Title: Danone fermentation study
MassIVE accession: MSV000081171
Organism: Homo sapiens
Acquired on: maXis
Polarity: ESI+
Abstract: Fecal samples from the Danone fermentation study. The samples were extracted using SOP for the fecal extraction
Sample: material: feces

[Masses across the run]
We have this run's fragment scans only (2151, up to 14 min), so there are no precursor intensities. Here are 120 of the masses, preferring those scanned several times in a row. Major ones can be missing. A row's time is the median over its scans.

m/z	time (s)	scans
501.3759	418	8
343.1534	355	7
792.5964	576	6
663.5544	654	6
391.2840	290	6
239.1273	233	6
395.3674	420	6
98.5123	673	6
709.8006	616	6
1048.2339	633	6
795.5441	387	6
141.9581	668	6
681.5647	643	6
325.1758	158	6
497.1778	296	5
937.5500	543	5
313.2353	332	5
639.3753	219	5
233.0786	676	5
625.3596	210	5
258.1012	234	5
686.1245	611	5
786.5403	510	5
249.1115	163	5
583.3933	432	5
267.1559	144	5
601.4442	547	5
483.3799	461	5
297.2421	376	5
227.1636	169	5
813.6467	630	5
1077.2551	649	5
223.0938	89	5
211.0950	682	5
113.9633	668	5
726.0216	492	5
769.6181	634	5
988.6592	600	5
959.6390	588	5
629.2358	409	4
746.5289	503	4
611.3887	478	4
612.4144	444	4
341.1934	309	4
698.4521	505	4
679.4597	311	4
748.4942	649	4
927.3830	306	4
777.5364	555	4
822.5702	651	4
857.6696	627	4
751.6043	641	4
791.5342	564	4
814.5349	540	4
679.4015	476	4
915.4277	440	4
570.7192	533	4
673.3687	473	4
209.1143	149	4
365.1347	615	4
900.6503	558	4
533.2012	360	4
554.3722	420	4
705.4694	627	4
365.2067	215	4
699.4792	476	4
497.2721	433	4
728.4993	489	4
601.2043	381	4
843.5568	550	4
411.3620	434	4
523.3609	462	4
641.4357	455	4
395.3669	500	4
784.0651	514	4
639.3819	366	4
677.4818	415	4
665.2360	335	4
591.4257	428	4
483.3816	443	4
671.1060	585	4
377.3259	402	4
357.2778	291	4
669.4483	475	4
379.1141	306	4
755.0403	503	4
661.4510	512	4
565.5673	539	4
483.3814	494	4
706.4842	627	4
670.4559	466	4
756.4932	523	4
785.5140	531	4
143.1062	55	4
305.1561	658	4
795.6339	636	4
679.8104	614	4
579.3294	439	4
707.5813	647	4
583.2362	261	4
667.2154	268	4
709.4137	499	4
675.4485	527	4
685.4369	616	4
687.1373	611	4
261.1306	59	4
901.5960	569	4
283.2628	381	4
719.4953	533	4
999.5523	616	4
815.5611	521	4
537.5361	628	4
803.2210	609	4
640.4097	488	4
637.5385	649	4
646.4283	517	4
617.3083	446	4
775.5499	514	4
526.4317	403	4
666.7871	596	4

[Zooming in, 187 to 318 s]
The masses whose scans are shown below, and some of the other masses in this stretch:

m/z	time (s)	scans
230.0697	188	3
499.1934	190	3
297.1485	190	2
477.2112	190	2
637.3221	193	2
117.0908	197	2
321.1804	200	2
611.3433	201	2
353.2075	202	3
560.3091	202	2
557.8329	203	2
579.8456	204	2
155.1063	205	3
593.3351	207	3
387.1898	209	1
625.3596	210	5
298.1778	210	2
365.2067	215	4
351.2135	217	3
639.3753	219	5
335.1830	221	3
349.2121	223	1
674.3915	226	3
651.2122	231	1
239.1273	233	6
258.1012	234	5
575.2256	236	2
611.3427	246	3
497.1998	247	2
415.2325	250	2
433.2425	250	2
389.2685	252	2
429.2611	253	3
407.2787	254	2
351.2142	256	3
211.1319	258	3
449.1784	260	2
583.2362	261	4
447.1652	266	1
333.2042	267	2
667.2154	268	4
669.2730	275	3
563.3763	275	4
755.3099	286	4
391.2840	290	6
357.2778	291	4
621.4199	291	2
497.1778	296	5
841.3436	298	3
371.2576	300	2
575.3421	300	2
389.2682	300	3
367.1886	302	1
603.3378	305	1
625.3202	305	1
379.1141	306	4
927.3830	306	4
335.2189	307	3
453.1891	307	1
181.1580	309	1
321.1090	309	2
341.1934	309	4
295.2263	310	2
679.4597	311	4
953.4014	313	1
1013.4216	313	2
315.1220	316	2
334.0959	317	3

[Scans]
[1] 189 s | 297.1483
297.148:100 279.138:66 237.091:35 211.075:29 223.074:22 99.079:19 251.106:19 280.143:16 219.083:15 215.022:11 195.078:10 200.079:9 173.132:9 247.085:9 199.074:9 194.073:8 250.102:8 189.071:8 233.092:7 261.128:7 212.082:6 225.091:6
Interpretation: C19H21O3+; most likely C19H20O3 as [M+H]+. No structure assigned.
Assigned peaks:
  m/z 297.148 C19H21O3+ precursor
  m/z 279.138 C19H19O2+ loss of H2O
  m/z 261.128 C19H17O+ loss of 2 H2O
  m/z 251.106 C17H15O2+ loss of C2H6O
  m/z 237.091 C16H13O2+ loss of C3H8O
  m/z 225.091 C15H13O2+ loss of C4H8O
  m/z 223.074 C15H11O2+ loss of C4H10O
  m/z 211.075 C14H11O2+ loss of C5H10O
  m/z 194.073 C14H10O+•
  m/z 173.132 C13H17+
  m/z 99.079 C6H11O+
Ranked candidates for C19H20O3 [M+H]+:
  acerogenin E, O=C1CCCCc2ccc(O)c(c2)-c2cc(ccc2O)CC1, p=16%
  something else, p=84%

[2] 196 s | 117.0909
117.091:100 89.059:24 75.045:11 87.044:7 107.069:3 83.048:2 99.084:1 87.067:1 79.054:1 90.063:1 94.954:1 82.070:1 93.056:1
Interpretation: C6H13O2+; most likely C6H12O2 as [M+H]+. No structure assigned.
Assigned peaks:
  m/z 117.091 C6H13O2+ precursor
  m/z 89.059 C4H9O2+ loss of C2H4
  m/z 87.044 C4H7O2+ loss of C2H6
  m/z 75.045 C3H7O2+ loss of C3H6
Ranked candidates for C6H12O2 [M+H]+:
  hexanoate, CCCCCC(=O)O, p=37%
  4-Methylvaleric acid, CC(C)CCC(=O)O, p=7%
  2-Methylvaleric Acid, CCCC(C)C(=O)O, p=4%
  2,2-dimethylbutyric acid, CCC(C)(C)C(=O)O, p=3%
  2-ethylbutyric acid, CCC(CC)C(=O)O, p=3%
  something else, p=46%

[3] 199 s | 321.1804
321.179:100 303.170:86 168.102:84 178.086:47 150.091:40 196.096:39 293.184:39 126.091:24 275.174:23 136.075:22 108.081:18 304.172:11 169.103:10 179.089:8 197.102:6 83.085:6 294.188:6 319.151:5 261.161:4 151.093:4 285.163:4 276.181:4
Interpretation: C17H25N2O4+; most likely C17H24N2O4 as [M+H]+. No structure assigned.
Assigned peaks:
  m/z 321.179 C17H25N2O4+ precursor
  m/z 303.170 C17H23N2O3+ loss of H2O
  m/z 293.184 C16H25N2O3+ loss of CO
  m/z 275.174 C16H23N2O2+ loss of CH2O2
  m/z 261.161 C15H21N2O2+ loss of C2H4O2
  m/z 196.096 C10H14NO3+
  m/z 178.086 C10H12NO2+
  m/z 168.102 C9H14NO2+
  m/z 150.091 C9H12NO+
  m/z 136.075 C8H10NO+
  m/z 126.091 C7H12NO+
  m/z 108.081 C7H10N+
  m/z 83.085 C6H11+

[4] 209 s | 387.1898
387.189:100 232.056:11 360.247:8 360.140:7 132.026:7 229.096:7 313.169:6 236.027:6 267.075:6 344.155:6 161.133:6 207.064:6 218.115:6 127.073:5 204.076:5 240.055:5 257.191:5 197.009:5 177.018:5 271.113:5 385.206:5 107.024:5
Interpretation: Best ion formula, uncertain: C19H28N2NaO5+. Another ion of the same compound would help confirm this.

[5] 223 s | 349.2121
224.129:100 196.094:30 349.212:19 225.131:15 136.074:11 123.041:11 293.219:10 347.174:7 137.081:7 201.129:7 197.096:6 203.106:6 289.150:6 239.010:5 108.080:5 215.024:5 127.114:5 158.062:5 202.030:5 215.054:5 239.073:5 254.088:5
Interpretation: Best ion formula, uncertain: C19H29N2O4+.

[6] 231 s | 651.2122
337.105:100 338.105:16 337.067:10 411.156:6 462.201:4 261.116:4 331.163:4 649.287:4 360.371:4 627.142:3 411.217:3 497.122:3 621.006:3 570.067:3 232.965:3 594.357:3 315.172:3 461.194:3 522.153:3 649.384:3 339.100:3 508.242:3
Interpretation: Formula candidates: C21H40N4O17P+ 0.16. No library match.

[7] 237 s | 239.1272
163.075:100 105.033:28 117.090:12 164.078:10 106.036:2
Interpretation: C13H19O4+; most likely C13H18O4 as [M+H]+. No structure assigned. Likely class: Benzene and substituted derivatives.
Assigned peaks:
  m/z 163.075 C10H11O2+ loss of C3H8O2
  m/z 117.090 C6H13O2+
  m/z 105.033 C7H5O+

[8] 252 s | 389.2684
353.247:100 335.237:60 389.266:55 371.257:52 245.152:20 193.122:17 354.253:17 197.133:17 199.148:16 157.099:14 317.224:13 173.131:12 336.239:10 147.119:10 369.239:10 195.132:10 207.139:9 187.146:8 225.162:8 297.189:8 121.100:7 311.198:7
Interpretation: The ion is C24H37O4+. Likely class: Steroids and steroid derivatives.
Assigned peaks:
  m/z 389.266 C24H37O4+ precursor
  m/z 371.257 C24H35O3+ loss of H2O
  m/z 353.247 C24H33O2+ loss of 2 H2O
  m/z 335.237 C24H31O+ loss of 3 H2O
  m/z 245.152 C16H21O2+
  m/z 207.139 C13H19O2+
  m/z 199.148 C15H19+
  m/z 197.133 C15H17+
  m/z 193.122 C12H17O2+
  m/z 121.100 C9H13+

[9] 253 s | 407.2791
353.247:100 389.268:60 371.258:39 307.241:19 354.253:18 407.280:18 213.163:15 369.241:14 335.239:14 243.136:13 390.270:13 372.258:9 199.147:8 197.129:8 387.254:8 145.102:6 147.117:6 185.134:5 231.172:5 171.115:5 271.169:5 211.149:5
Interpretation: Tentative: 3-alpha-7-beta-12-keto (C24H38O5, [M+H]+), CC(CCC(=O)O)C1CCC2C3C(O)CC4CC(O)CCC4(C)C3CC(=O)C12C, or a close isomer.
Assigned peaks:
  m/z 407.280 C24H39O5+ precursor
  m/z 389.268 C24H37O4+ loss of H2O
  m/z 371.258 C24H35O3+ loss of 2 H2O
  m/z 353.247 C24H33O2+ loss of 3 H2O
  m/z 307.241 C23H31+
  m/z 213.163 C16H21+
  m/z 199.147 C15H19+
  m/z 147.117 C11H15+
  m/z 145.102 C11H13+

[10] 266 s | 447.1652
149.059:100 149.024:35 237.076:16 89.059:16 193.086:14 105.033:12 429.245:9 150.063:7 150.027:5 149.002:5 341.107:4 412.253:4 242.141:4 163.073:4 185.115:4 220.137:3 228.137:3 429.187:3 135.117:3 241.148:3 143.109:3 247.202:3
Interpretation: C23H27O9+; most likely C23H26O9 as [M+H]+. No structure assigned. Likely class: Benzene and substituted derivatives.
Assigned peaks:
  m/z 237.076 C12H13O5+
  m/z 193.086 C11H13O3+
  m/z 149.059 C9H9O2+
  m/z 149.024 C8H5O3+
  m/z 105.033 C7H5O+
  m/z 89.059 C4H9O2+
Ranked candidates for C23H26O9 [M+H]+:
  O=C(OCCOCCOC(=O)c1ccccc1C(=O)OCCOCCO)c1ccccc1 (in silico), p=22%
  something else, p=78%

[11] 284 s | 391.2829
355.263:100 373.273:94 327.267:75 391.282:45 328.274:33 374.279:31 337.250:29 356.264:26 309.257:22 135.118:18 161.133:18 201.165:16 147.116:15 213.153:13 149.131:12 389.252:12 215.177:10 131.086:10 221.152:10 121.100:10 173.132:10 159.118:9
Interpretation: Formula C24H38O4, ion [M+H]+. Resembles 12-Ketolithocholic acid (CC(CCC(=O)O)C1CCC2C3CCC4CC(O)CCC4(C)C3CC(=O)C12C) but not peak for peak; possibly an isomer.
Assigned peaks:
  m/z 391.282 C24H39O4+ precursor
  m/z 373.273 C24H37O3+ loss of H2O
  m/z 355.263 C24H35O2+ loss of 2 H2O
  m/z 337.250 C24H33O+ loss of 3 H2O
  m/z 328.274 C23H36O+•
  m/z 327.267 C23H35O+ loss of CH2O2 + H2O
  m/z 309.257 C23H33+
  m/z 173.132 C13H17+
  m/z 161.133 C12H17+
  m/z 147.116 C11H15+
  m/z 131.086 C10H11+
  m/z 121.100 C9H13+

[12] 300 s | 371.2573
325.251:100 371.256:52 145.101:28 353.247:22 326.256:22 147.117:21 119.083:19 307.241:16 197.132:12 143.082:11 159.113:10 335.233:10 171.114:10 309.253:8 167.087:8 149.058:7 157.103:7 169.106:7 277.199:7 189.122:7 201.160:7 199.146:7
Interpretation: The ion is C24H35O3+.
Assigned peaks:
  m/z 371.256 C24H35O3+ precursor
  m/z 353.247 C24H33O2+ loss of H2O
  m/z 325.251 C23H33O+ loss of CH2O2
  m/z 307.241 C23H31+ loss of CH2O2 + H2O
  m/z 197.132 C15H17+
  m/z 147.117 C11H15+
  m/z 145.101 C11H13+

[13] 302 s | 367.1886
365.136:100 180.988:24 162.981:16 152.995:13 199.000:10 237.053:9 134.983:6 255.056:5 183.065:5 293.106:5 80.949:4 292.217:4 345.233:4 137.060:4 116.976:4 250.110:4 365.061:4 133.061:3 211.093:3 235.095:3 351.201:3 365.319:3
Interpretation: Best ion formula, uncertain: C16H32O7P+. A better scan would help confirm this.

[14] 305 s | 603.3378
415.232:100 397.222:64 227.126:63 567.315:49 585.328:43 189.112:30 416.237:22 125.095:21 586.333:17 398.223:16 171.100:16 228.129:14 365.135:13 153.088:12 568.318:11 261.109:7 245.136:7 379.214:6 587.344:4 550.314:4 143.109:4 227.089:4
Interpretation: Best ion formula, uncertain: C30H51O12+.
Assigned peaks:
  m/z 585.328 C30H49O11+ loss of H2O
  m/z 567.315 C30H47O10+ loss of 2 H2O
  m/z 415.232 C21H35O8+
  m/z 397.222 C21H33O7+
  m/z 189.112 C9H17O4+
  m/z 171.100 C9H15O3+
  m/z 125.095 C8H13O+

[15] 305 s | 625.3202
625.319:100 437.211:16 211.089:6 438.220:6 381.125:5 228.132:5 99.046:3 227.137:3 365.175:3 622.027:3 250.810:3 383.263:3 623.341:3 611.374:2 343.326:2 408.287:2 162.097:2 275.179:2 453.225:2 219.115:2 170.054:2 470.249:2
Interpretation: Best ion formula, uncertain: C30H50NaO12+. A better scan would help confirm this.

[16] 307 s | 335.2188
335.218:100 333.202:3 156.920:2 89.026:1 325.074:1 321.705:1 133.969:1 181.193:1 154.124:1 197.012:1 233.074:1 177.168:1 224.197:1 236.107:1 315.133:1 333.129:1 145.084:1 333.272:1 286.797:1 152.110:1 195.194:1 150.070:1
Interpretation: Best ion formula, uncertain: C18H32NaO4+. A better scan would help confirm this.

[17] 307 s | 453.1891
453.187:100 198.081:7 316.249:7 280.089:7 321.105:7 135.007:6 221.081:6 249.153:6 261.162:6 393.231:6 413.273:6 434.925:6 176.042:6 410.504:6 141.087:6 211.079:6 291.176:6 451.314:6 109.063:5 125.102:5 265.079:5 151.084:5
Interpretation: Best ion formula, uncertain: C24H30NaO7+. Another ion of the same compound would help confirm this.

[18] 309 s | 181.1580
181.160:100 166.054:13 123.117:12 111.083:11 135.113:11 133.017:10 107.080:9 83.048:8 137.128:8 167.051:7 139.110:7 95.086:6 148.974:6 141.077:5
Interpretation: Best ion formula, uncertain: C12H21O+. A better scan would help confirm this.

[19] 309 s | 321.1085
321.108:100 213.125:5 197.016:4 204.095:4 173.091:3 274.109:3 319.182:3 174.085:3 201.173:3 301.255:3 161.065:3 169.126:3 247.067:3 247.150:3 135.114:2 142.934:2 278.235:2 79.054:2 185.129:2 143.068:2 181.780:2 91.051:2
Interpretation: Best ion formula, uncertain: C18H18NaO4+. A better scan would help confirm this.

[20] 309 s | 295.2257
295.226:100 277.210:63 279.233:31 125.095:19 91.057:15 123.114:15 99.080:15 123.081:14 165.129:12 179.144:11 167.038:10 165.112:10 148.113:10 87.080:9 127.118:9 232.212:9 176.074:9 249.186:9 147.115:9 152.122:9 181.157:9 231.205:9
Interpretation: The ion is C18H31O3+.

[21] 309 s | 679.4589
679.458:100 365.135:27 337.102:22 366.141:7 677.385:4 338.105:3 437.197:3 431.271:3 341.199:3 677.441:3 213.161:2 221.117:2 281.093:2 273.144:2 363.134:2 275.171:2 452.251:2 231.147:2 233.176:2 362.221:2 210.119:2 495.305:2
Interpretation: Best ion formula, uncertain: C33H68NaO12+. Another ion of the same compound would help confirm this.

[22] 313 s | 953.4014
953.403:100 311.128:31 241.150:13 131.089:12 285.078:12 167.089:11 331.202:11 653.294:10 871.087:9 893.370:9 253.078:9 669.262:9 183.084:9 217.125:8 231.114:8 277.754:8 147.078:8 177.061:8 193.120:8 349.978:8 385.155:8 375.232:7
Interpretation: Best ion formula, uncertain: C44H66NaO21+. A better scan would help confirm this.

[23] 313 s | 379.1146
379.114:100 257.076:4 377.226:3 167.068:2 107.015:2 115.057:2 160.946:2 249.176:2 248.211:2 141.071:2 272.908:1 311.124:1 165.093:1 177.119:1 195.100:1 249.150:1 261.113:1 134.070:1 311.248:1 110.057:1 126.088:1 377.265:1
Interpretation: Best ion formula, uncertain: C20H20NaO6+.

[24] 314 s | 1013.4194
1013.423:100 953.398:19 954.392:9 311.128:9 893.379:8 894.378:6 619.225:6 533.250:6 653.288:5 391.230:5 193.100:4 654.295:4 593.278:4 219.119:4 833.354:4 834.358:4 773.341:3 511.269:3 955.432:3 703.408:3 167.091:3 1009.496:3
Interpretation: Best ion formula, uncertain: C46H70NaO23+. A better scan would help confirm this.
Assigned peaks:
  m/z 1013.423 C46H70NaO23+ precursor
  m/z 953.398 C44H66NaO21+ loss of C2H4O2
  m/z 833.354 C40H58NaO17+
  m/z 653.288 C25H49O19+
  m/z 311.128 C19H19O4+
  m/z 193.100 C15H13+
  m/z 167.091 C6H15O5+

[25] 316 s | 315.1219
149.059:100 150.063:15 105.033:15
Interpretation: [M+H]+ of C18H18O5; best candidate, uncertain: Diethylene glycol dibenzoate, O=C(OCCOCCOC(=O)c1ccccc1)c1ccccc1.
Assigned peaks:
  m/z 149.059 C9H9O2+
  m/z 105.033 C7H5O+
Ranked candidates for C18H18O5 [M+H]+:
  Diethylene glycol dibenzoate, O=C(OCCOCCOC(=O)c1ccccc1)c1ccccc1, p=62%
  something else, p=38%

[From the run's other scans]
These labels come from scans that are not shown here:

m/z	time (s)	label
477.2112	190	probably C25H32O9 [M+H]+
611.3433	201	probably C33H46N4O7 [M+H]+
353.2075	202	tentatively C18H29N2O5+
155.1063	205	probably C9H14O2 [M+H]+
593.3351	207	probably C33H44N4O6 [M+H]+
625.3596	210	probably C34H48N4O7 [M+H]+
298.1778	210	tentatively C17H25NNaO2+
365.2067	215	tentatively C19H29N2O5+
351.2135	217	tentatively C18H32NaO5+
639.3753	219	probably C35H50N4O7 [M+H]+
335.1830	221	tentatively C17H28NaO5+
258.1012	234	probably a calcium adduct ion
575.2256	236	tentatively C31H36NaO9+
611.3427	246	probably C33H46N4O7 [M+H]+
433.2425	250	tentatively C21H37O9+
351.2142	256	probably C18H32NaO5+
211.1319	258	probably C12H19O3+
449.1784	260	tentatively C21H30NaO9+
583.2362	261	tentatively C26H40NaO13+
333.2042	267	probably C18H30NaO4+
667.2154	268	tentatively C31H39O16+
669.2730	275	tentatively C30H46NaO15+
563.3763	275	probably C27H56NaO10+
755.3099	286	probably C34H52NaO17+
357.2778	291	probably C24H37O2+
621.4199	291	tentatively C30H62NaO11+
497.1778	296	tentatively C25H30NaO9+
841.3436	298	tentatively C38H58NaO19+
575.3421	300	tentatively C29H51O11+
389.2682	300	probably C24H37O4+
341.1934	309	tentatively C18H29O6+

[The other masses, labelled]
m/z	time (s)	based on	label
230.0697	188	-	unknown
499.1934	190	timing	probably [M+Na]+ of the molecule that gives 477.2112 (C25H32O9)
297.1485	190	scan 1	probably C19H20O3 [M+H]+
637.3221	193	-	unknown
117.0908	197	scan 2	probably C6H12O2 [M+H]+
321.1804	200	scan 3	probably C17H24N2O4 [M+H]+
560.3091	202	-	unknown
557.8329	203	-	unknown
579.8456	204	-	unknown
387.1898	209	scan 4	tentatively C19H28N2NaO5+
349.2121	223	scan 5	tentatively C19H29N2O4+
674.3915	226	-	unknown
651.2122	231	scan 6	unknown
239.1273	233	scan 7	probably C13H18O4 [M+H]+
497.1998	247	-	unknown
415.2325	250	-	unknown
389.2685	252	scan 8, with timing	probably [M+H-H2O]+ of the molecule that gives 407.2787 (tentatively 3-alpha-7-beta-12-keto or an isomer)
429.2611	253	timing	probably [M+Na]+ of the molecule that gives 407.2787 (tentatively 3-alpha-7-beta-12-keto or an isomer)
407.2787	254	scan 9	tentatively 3-alpha-7-beta-12-keto or an isomer, C24H38O5 [M+H]+
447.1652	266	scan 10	probably C23H26O9 [M+H]+
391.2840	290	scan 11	tentatively 12-Ketolithocholic acid or an isomer, C24H38O4 [M+H]+
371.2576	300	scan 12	C24H35O3+
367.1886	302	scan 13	tentatively C16H32O7P+
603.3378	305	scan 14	tentatively C30H51O12+
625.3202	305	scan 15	tentatively C30H50NaO12+
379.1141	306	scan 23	tentatively C20H20NaO6+
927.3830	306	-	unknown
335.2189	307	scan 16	tentatively C18H32NaO4+
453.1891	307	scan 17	tentatively C24H30NaO7+
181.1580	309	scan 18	tentatively C12H21O+
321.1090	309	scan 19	tentatively C18H18NaO4+
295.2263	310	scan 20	probably C18H31O3+
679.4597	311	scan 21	tentatively C33H68NaO12+
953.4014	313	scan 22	tentatively C44H66NaO21+
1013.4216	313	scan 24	tentatively C46H70NaO23+
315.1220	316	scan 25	tentatively Diethylene glycol dibenzoate, C18H18O5 [M+H]+, usually a lab contaminant
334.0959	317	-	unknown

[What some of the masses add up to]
- At 190 s, 2 masses probably come from one molecule, C25H32O9: 477.2112 [M+H]+ and 499.1934 [M+Na]+.
- At 254 s, 3 masses probably come from one molecule, tentatively 3-alpha-7-beta-12-keto or an isomer (C24H38O5): 407.2787 [M+H]+, 429.2611 [M+Na]+ and 389.2685 [M+H-H2O]+.